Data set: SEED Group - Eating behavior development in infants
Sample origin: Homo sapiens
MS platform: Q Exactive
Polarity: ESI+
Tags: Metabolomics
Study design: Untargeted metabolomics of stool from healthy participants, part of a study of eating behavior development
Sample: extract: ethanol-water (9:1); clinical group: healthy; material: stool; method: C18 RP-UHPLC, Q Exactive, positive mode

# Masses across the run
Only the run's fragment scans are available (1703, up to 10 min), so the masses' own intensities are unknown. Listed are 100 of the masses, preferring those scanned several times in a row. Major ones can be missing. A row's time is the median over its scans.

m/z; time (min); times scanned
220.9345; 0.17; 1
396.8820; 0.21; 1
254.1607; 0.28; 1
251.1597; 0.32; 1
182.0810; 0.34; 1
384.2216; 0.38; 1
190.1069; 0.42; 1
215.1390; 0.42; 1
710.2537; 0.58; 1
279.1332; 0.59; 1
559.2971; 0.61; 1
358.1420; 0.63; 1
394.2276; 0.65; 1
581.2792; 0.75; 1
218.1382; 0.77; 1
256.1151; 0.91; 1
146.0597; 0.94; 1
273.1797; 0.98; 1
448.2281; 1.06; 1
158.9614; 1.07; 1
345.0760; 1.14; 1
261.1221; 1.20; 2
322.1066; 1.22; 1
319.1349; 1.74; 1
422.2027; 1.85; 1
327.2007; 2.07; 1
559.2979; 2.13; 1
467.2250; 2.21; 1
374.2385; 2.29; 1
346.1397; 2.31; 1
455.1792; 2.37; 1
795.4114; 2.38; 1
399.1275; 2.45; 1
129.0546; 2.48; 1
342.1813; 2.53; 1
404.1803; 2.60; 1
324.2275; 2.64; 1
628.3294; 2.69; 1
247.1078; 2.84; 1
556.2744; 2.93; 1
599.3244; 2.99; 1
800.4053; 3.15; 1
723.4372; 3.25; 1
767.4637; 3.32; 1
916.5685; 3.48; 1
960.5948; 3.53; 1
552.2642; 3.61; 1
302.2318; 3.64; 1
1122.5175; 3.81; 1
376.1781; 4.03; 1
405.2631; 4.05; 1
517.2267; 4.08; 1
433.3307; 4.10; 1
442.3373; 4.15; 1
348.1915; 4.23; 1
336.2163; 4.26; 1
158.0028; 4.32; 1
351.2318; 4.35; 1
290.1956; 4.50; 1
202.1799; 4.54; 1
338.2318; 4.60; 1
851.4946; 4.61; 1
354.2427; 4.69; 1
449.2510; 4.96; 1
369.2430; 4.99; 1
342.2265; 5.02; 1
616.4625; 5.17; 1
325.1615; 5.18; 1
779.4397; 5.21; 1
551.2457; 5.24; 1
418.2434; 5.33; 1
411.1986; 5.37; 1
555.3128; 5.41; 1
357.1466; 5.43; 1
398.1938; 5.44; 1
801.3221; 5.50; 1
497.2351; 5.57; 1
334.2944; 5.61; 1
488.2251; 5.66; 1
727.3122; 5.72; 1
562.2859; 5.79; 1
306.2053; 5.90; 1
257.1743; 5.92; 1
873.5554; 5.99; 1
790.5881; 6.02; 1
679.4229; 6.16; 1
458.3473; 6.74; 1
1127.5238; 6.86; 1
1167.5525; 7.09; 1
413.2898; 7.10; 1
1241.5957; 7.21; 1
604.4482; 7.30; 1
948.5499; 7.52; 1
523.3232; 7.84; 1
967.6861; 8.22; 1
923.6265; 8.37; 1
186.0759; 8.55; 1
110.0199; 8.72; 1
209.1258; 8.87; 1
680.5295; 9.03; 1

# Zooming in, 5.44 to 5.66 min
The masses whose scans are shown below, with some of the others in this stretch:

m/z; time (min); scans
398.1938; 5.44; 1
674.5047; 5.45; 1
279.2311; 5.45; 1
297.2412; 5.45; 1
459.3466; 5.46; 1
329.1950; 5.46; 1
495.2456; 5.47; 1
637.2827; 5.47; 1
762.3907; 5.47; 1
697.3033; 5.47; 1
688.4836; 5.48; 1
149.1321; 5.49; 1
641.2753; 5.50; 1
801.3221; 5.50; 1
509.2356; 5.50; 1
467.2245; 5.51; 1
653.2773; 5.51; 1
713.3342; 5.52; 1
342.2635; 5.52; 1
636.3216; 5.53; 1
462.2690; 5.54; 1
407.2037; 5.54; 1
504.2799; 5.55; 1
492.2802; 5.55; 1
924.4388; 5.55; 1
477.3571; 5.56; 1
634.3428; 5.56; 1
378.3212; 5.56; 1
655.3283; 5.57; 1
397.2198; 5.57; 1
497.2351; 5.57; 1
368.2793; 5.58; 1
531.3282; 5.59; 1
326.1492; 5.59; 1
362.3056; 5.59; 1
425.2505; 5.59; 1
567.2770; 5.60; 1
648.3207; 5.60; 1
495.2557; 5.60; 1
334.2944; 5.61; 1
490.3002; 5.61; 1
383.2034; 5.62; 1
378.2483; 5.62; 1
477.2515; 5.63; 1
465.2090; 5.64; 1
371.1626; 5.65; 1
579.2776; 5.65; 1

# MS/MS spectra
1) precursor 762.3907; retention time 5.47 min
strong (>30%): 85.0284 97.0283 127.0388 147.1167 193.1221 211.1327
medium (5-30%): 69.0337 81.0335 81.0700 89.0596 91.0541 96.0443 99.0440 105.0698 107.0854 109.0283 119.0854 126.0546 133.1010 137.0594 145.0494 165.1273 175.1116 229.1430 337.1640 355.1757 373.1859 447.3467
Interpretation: Likely formula C36H56O16 ([M+NH4]+, ion C36H60NO16+). (p = 0.77).
Peaks:
69.0337 C4H5O+
81.0335 C5H5O+
81.0700 C6H9+
85.0284 C4H5O2+
89.0596 C4H9O2+
91.0541 C7H7+
97.0283 C5H5O2+
99.0440 C5H7O2+
105.0698 C8H9+
107.0854 C8H11+
109.0283 C6H5O2+
119.0854 C9H11+
127.0388 C6H7O3+
137.0594 C8H9O2+
145.0494 C6H9O4+
147.1167 C11H15+
165.1273 C11H17O+
175.1116 C12H15O+
193.1221 C12H17O2+
211.1327 C12H19O3+
229.1430 C12H21O4+
337.1640 C18H25O6+
355.1757 C18H27O7+
373.1859 C18H29O8+
447.3467 C28H47O4+

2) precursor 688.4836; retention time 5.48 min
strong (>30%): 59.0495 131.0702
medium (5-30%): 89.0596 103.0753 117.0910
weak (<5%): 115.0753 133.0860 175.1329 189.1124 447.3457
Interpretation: Likely formula C33H66O13 ([M+NH4]+, ion C33H70NO13+). (p = 0.96).
Peaks:
59.0495 C3H7O+
89.0596 C4H9O2+
103.0753 C5H11O2+
117.0910 C6H13O2+
131.0702 C6H11O3+
175.1329 C9H19O3+
189.1124 C9H17O4+
Ranked candidates for C33H66O13 [M+NH4]+:
CC(O)COC(C)COC(C)COC(C)COC(C)COC(C)COC(C)COC(C)COC(C)COC(C)COC(C)C(=O)O (in silico): 10%
CC(O)COC(C)COC(C)COC(C)COC(C)COC(C)COC(C)COC(C)COC(C)COC(C)COCCC(=O)O: 8%
none of these: 82%

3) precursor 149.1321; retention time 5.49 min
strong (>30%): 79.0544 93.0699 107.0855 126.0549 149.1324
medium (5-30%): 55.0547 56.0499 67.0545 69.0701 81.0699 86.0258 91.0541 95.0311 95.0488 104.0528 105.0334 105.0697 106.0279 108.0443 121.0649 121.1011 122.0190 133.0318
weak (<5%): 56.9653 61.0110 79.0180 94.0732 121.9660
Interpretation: The ion is C11H17+. (p = 1.00).
Peaks:
55.0547 C4H7+ loss of C7H10
67.0545 C5H7+ loss of C6H10
69.0701 C5H9+ loss of C6H8
79.0544 C6H7+ loss of C5H10
81.0699 C6H9+ loss of C5H8
91.0541 C7H7+ loss of C4H10
93.0699 C7H9+ loss of C4H8
105.0697 C8H9+ loss of C3H8
107.0855 C8H11+ loss of C3H6
121.1011 C9H13+ loss of C2H4
149.1324 C11H17+ precursor

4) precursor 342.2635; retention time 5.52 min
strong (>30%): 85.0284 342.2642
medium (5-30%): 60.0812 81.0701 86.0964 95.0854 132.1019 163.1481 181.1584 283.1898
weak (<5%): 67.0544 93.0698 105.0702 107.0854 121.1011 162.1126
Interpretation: acylcarnitine; CAR 12:1; C19H35NO4; [M+H]+.
Peaks:
60.0812 C3H10N+
81.0701 C6H9+
85.0284 C4H5O2+
86.0964 C5H12N+
93.0698 C7H9+
95.0854 C7H11+
107.0854 C8H11+
121.1011 C9H13+
132.1019 C6H14NO2+
162.1126 C7H16NO3+
163.1481 C12H19+
181.1584 C12H21O+
283.1898 C16H27O4+ loss of C3H9N
342.2642 C19H36NO4+ precursor

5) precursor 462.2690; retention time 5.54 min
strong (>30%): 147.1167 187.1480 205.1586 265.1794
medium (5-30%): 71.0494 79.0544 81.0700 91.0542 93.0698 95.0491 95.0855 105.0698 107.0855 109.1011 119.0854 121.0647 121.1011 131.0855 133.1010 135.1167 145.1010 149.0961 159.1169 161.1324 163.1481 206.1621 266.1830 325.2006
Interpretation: Likely formula C22H36O9 ([M+NH4]+, ion C22H40NO9+). (p = 0.99). Likely class: Carboxylic acids and derivatives.
Peaks:
71.0494 C4H7O+
79.0544 C6H7+
81.0700 C6H9+
91.0542 C7H7+
93.0698 C7H9+
95.0491 C6H7O+
95.0855 C7H11+
105.0698 C8H9+
107.0855 C8H11+
109.1011 C8H13+
119.0854 C9H11+
121.0647 C8H9O+
121.1011 C9H13+
131.0855 C10H11+
135.1167 C10H15+
145.1010 C11H13+
147.1167 C11H15+
149.0961 C10H13O+
159.1169 C12H15+
161.1324 C12H17+
163.1481 C12H19+
187.1480 C14H19+
205.1586 C14H21O+
265.1794 C16H25O3+
325.2006 C18H29O5+

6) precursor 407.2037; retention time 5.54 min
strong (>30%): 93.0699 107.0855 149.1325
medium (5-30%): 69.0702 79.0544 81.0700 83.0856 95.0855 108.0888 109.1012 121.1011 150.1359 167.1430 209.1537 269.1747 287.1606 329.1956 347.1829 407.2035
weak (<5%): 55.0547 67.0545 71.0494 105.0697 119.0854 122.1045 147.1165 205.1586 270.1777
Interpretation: Likely formula C20H32O7 ([M+Na]+, ion C20H32NaO7+). (p = 0.97).
Peaks:
55.0547 C4H7+
67.0545 C5H7+
69.0702 C5H9+
71.0494 C4H7O+
79.0544 C6H7+
81.0700 C6H9+
83.0856 C6H11+
93.0699 C7H9+
95.0855 C7H11+
107.0855 C8H11+
109.1012 C8H13+
119.0854 C9H11+
121.1011 C9H13+
147.1165 C11H15+
149.1325 C11H17+
167.1430 C11H19O+
209.1537 C13H21O2+
269.1747 C15H25O4+
287.1606 C16H24NaO3+
329.1956 C17H29O6+ loss of C3H3NaO
347.1829 C18H28NaO5+ loss of C2H4O2
407.2035 C20H32NaO7+ precursor

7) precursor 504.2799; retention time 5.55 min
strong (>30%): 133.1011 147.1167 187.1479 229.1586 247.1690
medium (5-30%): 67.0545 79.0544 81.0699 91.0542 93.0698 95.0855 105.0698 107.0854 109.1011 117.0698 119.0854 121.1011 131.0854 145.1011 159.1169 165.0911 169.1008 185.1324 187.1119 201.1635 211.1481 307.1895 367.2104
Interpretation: Likely formula C24H38O10 ([M+NH4]+, ion C24H42NO10+). (p = 0.99).
Peaks:
67.0545 C5H7+
79.0544 C6H7+
81.0699 C6H9+
91.0542 C7H7+
93.0698 C7H9+
95.0855 C7H11+
105.0698 C8H9+
107.0854 C8H11+
109.1011 C8H13+
117.0698 C9H9+
119.0854 C9H11+
121.1011 C9H13+
131.0854 C10H11+
145.1011 C11H13+
147.1167 C11H15+
159.1169 C12H15+
165.0911 C10H13O2+
169.1008 C13H13+
185.1324 C14H17+
187.1119 C13H15O+
187.1479 C14H19+
201.1635 C15H21+
211.1481 C16H19+
229.1586 C16H21O+
247.1690 C16H23O2+
307.1895 C18H27O4+
367.2104 C20H31O6+

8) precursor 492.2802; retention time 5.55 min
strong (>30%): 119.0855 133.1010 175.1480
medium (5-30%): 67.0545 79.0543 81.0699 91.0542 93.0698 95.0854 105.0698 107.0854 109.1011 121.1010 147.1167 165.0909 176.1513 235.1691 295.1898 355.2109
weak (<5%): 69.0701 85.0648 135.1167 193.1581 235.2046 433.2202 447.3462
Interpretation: Likely formula C23H38O10 ([M+NH4]+, ion C23H42NO10+). (p = 0.97).
Peaks:
67.0545 C5H7+
69.0701 C5H9+
79.0543 C6H7+
81.0699 C6H9+
91.0542 C7H7+
93.0698 C7H9+
95.0854 C7H11+
105.0698 C8H9+
107.0854 C8H11+
109.1011 C8H13+
119.0855 C9H11+
121.1010 C9H13+
147.1167 C11H15+
165.0909 C10H13O2+
175.1480 C13H19+
235.1691 C15H23O2+
295.1898 C17H27O4+
355.2109 C19H31O6+

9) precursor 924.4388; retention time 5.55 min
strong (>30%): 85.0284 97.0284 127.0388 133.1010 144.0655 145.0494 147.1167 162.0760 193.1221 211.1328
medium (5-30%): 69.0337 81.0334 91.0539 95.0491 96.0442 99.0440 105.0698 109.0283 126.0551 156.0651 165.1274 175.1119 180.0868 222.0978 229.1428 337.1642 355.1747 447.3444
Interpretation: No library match. No confident formula. By mass alone: 165.1274 C11H17O+, 162.0760 C6H12NO4+, 147.1167 C11H15+, 145.0494 C6H9O4+, 144.0655 C6H10NO3+, 127.0388 C6H7O3+, 126.0551 C6H8NO2+, 109.0283 C6H5O2+, 105.0698 C8H9+, 99.0440 C5H7O2+, 97.0284 C5H5O2+, 96.0442 C5H6NO+, 95.0491 C6H7O+, 91.0539 C7H7+, 85.0284 C4H5O2+, 81.0334 C5H5O+, 69.0337 C4H5O+.

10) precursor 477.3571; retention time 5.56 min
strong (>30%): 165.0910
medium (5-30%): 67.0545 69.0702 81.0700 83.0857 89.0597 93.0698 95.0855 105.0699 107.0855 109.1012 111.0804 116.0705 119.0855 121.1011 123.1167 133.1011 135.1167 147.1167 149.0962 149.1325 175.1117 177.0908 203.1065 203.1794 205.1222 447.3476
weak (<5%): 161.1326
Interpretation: The ion is C29H49O5+. (p = 0.98). Likely class: Prenol lipids.
Peaks:
67.0545 C5H7+
69.0702 C5H9+
81.0700 C6H9+
83.0857 C6H11+
93.0698 C7H9+
95.0855 C7H11+
105.0699 C8H9+
107.0855 C8H11+
109.1012 C8H13+
111.0804 C7H11O+
119.0855 C9H11+
121.1011 C9H13+
123.1167 C9H15+
135.1167 C10H15+
147.1167 C11H15+
149.0962 C10H13O+
149.1325 C11H17+
161.1326 C12H17+
165.0910 C10H13O2+
175.1117 C12H15O+
177.0908 C11H13O2+
203.1065 C13H15O2+
203.1794 C15H23+
205.1222 C13H17O2+
447.3476 C28H47O4+ loss of CH2O

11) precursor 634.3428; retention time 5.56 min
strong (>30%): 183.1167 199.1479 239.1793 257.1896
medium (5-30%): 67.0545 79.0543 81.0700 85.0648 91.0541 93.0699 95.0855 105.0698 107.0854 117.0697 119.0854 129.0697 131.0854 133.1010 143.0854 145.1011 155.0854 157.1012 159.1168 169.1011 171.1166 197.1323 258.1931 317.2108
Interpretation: Likely formula C30H48O13 ([M+NH4]+, ion C30H52NO13+). (p = 0.98).
Peaks:
67.0545 C5H7+
79.0543 C6H7+
81.0700 C6H9+
85.0648 C5H9O+
91.0541 C7H7+
93.0699 C7H9+
95.0855 C7H11+
105.0698 C8H9+
107.0854 C8H11+
117.0697 C9H9+
119.0854 C9H11+
129.0697 C10H9+
131.0854 C10H11+
143.0854 C11H11+
145.1011 C11H13+
155.0854 C12H11+
157.1012 C12H13+
159.1168 C12H15+
169.1011 C13H13+
171.1166 C13H15+
183.1167 C14H15+
197.1323 C15H17+
199.1479 C15H19+
239.1793 C18H23+
257.1896 C18H25O+
317.2108 C20H29O3+

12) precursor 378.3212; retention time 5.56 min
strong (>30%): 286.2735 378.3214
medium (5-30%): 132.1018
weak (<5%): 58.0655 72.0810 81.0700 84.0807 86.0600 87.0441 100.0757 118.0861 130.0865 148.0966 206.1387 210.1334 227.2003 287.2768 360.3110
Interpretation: The ion is C20H44NO5+. (p = 0.97).
Peaks:
58.0655 C3H8N+
72.0810 C4H10N+
84.0807 C5H10N+
86.0600 C4H8NO+
100.0757 C5H10NO+
118.0861 C5H12NO2+
132.1018 C6H14NO2+
210.1334 C8H20NO5+
286.2735 C17H36NO2+ loss of C3H8O3
378.3214 C20H44NO5+ precursor

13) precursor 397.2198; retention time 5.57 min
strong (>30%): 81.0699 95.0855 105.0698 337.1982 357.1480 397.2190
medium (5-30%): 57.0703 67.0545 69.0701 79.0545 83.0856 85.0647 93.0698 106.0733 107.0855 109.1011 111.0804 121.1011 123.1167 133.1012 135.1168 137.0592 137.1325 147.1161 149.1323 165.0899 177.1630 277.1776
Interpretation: Likely formula C19H34O7 ([M+Na]+, ion C19H34NaO7+). (p = 0.92).
Peaks:
57.0703 C4H9+
67.0545 C5H7+
69.0701 C5H9+
79.0545 C6H7+
81.0699 C6H9+
83.0856 C6H11+
85.0647 C5H9O+
93.0698 C7H9+
95.0855 C7H11+
105.0698 C8H9+
107.0855 C8H11+
109.1011 C8H13+
111.0804 C7H11O+
121.1011 C9H13+
123.1167 C9H15+
135.1168 C10H15+
137.0592 C8H9O2+
137.1325 C10H17+
147.1161 C11H15+
149.1323 C11H17+
177.1630 C13H21+
277.1776 C15H26NaO3+
337.1982 C17H30NaO5+ loss of C2H4O2
397.2190 C19H34NaO7+ precursor

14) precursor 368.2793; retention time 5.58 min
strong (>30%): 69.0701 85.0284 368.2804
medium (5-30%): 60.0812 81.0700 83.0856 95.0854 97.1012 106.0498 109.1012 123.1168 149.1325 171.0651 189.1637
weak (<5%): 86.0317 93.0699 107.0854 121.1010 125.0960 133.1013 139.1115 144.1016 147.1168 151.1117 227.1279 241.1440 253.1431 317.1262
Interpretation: acylcarnitine; CAR 14:2; C21H37NO4; [M+H]+.
Peaks:
60.0812 C3H10N+
69.0701 C5H9+
81.0700 C6H9+
83.0856 C6H11+
85.0284 C4H5O2+
95.0854 C7H11+
97.1012 C7H13+
106.0498 C3H8NO3+
109.1012 C8H13+
123.1168 C9H15+
125.0960 C8H13O+
139.1115 C9H15O+
144.1016 C7H14NO2+
147.1168 C11H15+
149.1325 C11H17+
151.1117 C10H15O+
171.0651 C8H11O4+
189.1637 C14H21+
227.1279 C12H19O4+
241.1440 C13H21O4+
253.1431 C14H21O4+
368.2804 C21H38NO4+ precursor

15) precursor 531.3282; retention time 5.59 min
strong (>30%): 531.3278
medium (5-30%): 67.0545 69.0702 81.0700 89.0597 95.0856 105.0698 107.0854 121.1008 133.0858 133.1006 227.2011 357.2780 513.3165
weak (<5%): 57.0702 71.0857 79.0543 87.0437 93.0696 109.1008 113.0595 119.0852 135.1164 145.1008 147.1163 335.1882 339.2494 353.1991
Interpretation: Likely formula C29H48O7 ([M+Na]+, ion C29H48NaO7+). (p = 0.94).
Peaks:
57.0702 C4H9+
67.0545 C5H7+
69.0702 C5H9+
71.0857 C5H11+
79.0543 C6H7+
81.0700 C6H9+
87.0437 C4H7O2+
93.0696 C7H9+
95.0856 C7H11+
105.0698 C8H9+
107.0854 C8H11+
109.1008 C8H13+
113.0595 C6H9O2+
119.0852 C9H11+
121.1008 C9H13+
135.1164 C10H15+
145.1008 C11H13+
147.1163 C11H15+
227.2011 C14H27O2+
339.2494 C18H36NaO4+
357.2780 C24H37O2+
513.3165 C29H46NaO6+ loss of H2O
531.3278 C29H48NaO7+ precursor

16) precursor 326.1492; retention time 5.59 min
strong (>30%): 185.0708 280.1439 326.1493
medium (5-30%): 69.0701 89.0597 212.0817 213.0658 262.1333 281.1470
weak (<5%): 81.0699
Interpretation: Likely formula C18H19N3O3 ([M+H]+, ion C18H20N3O3+). (p = 0.98).
Peaks:
69.0701 C5H9+
185.0708 C11H9N2O+
212.0817 C12H10N3O+
213.0658 C12H9N2O2+
262.1333 C17H16N3+ loss of CH2O2 + H2O
280.1439 C17H18N3O+ loss of CH2O2
326.1493 C18H20N3O3+ precursor

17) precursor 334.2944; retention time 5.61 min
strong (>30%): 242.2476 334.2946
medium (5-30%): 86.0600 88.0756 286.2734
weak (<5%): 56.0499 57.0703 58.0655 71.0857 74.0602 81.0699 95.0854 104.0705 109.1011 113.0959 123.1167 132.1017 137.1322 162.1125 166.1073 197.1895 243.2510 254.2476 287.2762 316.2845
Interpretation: The ion is C18H40NO4+. (p = 0.99). Likely class: Organonitrogen compounds.
Peaks:
56.0499 C3H6N+
57.0703 C4H9+
58.0655 C3H8N+
74.0602 C3H8NO+
81.0699 C6H9+
86.0600 C4H8NO+
88.0756 C4H10NO+
95.0854 C7H11+
104.0705 C4H10NO2+
109.1011 C8H13+
123.1167 C9H15+
132.1017 C6H14NO2+
162.1125 C7H16NO3+
166.1073 C6H16NO4+
242.2476 C15H32NO+ loss of C3H8O3
286.2734 C17H36NO2+ loss of CH4O2
316.2845 C18H38NO3+ loss of H2O
334.2946 C18H40NO4+ precursor

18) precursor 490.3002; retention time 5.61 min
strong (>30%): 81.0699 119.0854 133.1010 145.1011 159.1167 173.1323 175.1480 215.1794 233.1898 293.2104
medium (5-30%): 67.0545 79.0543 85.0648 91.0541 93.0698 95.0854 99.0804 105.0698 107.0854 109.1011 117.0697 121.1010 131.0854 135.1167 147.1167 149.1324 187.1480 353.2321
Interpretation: Likely formula C24H40O9 ([M+NH4]+, ion C24H44NO9+). (p = 0.97).
Peaks:
67.0545 C5H7+
79.0543 C6H7+
81.0699 C6H9+
85.0648 C5H9O+
91.0541 C7H7+
93.0698 C7H9+
95.0854 C7H11+
99.0804 C6H11O+
105.0698 C8H9+
107.0854 C8H11+
109.1011 C8H13+
117.0697 C9H9+
119.0854 C9H11+
121.1010 C9H13+
131.0854 C10H11+
135.1167 C10H15+
145.1011 C11H13+
147.1167 C11H15+
149.1324 C11H17+
159.1167 C12H15+
173.1323 C13H17+
175.1480 C13H19+
187.1480 C14H19+
215.1794 C16H23+
233.1898 C16H25O+
293.2104 C18H29O3+
353.2321 C20H33O5+

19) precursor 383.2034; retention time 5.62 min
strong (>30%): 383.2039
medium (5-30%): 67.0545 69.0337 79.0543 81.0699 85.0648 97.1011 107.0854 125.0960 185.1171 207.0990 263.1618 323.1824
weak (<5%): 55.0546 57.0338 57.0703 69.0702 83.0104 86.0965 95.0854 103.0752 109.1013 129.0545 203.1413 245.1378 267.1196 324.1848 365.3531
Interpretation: Likely formula C18H32O7 ([M+Na]+, ion C18H32NaO7+). (p = 0.99).
Peaks:
55.0546 C4H7+
57.0338 C3H5O+
57.0703 C4H9+
67.0545 C5H7+
69.0337 C4H5O+
69.0702 C5H9+
79.0543 C6H7+
81.0699 C6H9+
85.0648 C5H9O+
95.0854 C7H11+
97.1011 C7H13+
103.0752 C5H11O2+
107.0854 C8H11+
109.1013 C8H13+
125.0960 C8H13O+
129.0545 C6H9O3+
185.1171 C10H17O3+
203.1413 C12H20NaO+
207.0990 C10H16NaO3+
245.1378 C12H21O5+
263.1618 C14H24NaO3+
267.1196 C12H20NaO5+
323.1824 C16H28NaO5+ loss of C2H4O2
383.2039 C18H32NaO7+ precursor

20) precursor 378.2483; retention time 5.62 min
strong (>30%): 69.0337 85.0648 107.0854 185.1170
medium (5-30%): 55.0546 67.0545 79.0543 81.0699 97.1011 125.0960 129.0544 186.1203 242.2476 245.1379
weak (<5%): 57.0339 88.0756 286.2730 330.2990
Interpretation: Comes out with scan 19, and the two masses fit one molecule, C18H32O7, as [M+Na]+ there and [M+NH4]+ here. The ion is then C18H36NO7+.
Peaks:
55.0546 C4H7+
57.0339 C3H5O+
67.0545 C5H7+
69.0337 C4H5O+
79.0543 C6H7+
81.0699 C6H9+
85.0648 C5H9O+
97.1011 C7H13+
107.0854 C8H11+
125.0960 C8H13O+
129.0544 C6H9O3+
185.1170 C10H17O3+
242.2476 C15H32NO+
245.1379 C12H21O5+

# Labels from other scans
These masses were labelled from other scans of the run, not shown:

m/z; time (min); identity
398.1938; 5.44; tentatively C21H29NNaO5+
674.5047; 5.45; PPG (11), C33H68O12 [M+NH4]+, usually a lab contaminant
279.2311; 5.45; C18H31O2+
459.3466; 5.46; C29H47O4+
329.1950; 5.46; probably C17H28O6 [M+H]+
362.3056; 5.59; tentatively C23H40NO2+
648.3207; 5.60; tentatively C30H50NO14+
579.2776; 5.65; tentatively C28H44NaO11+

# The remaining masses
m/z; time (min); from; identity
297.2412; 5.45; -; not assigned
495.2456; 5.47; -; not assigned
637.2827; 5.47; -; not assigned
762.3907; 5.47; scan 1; probably C36H56O16 [M+NH4]+
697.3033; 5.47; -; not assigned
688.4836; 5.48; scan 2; probably C33H66O13 [M+NH4]+
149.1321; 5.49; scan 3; C11H17+
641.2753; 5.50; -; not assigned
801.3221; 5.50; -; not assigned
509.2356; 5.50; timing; probably [M+Na]+ of the molecule that gives 504.2799 (C24H38O10)
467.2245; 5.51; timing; probably [M+Na]+ of the molecule that gives 462.2690 (C22H36O9)
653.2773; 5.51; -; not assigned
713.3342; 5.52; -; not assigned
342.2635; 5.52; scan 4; CAR 12:1, C19H35NO4 [M+H]+
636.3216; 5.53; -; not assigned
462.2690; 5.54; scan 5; probably C22H36O9 [M+NH4]+
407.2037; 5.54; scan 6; probably C20H32O7 [M+Na]+
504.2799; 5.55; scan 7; probably C24H38O10 [M+NH4]+
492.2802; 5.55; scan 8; probably C23H38O10 [M+NH4]+
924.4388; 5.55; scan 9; not assigned
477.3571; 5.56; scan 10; C29H49O5+
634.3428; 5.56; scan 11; probably C30H48O13 [M+NH4]+
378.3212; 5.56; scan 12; C20H44NO5+
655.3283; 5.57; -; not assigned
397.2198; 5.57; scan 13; probably C19H34O7 [M+Na]+
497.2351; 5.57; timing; probably [M+Na]+ of the molecule that gives 492.2802 (C23H38O10)
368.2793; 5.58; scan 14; CAR 14:2, C21H37NO4 [M+H]+
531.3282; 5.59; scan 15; probably C29H48O7 [M+Na]+
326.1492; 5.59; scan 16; probably C18H19N3O3 [M+H]+
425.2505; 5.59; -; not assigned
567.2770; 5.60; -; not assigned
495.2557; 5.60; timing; probably [M+Na]+ of the molecule that gives 490.3002 (C24H40O9)
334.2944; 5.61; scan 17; C18H40NO4+
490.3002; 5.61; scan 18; probably C24H40O9 [M+NH4]+
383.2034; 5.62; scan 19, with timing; probably [M+Na]+ of the molecule that gives 378.2483 (C18H32O7)
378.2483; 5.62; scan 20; probably C18H32O7 [M+NH4]+
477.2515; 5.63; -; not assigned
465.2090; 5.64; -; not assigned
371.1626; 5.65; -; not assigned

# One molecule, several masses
- At 5.54 min, 2 masses probably come from one molecule, C22H36O9: 462.2690 [M+NH4]+ and 467.2245 [M+Na]+.
- At 5.55 min, 2 masses probably come from one molecule, C24H38O10: 504.2799 [M+NH4]+ and 509.2356 [M+Na]+.
- At 5.55 min, 2 masses probably come from one molecule, C23H38O10: 492.2802 [M+NH4]+ and 497.2351 [M+Na]+.
- At 5.61 min, 2 masses probably come from one molecule, C24H40O9: 490.3002 [M+NH4]+ and 495.2557 [M+Na]+.
- At 5.62 min, 2 masses probably come from one molecule, C18H32O7: 378.2483 [M+NH4]+ and 383.2034 [M+Na]+.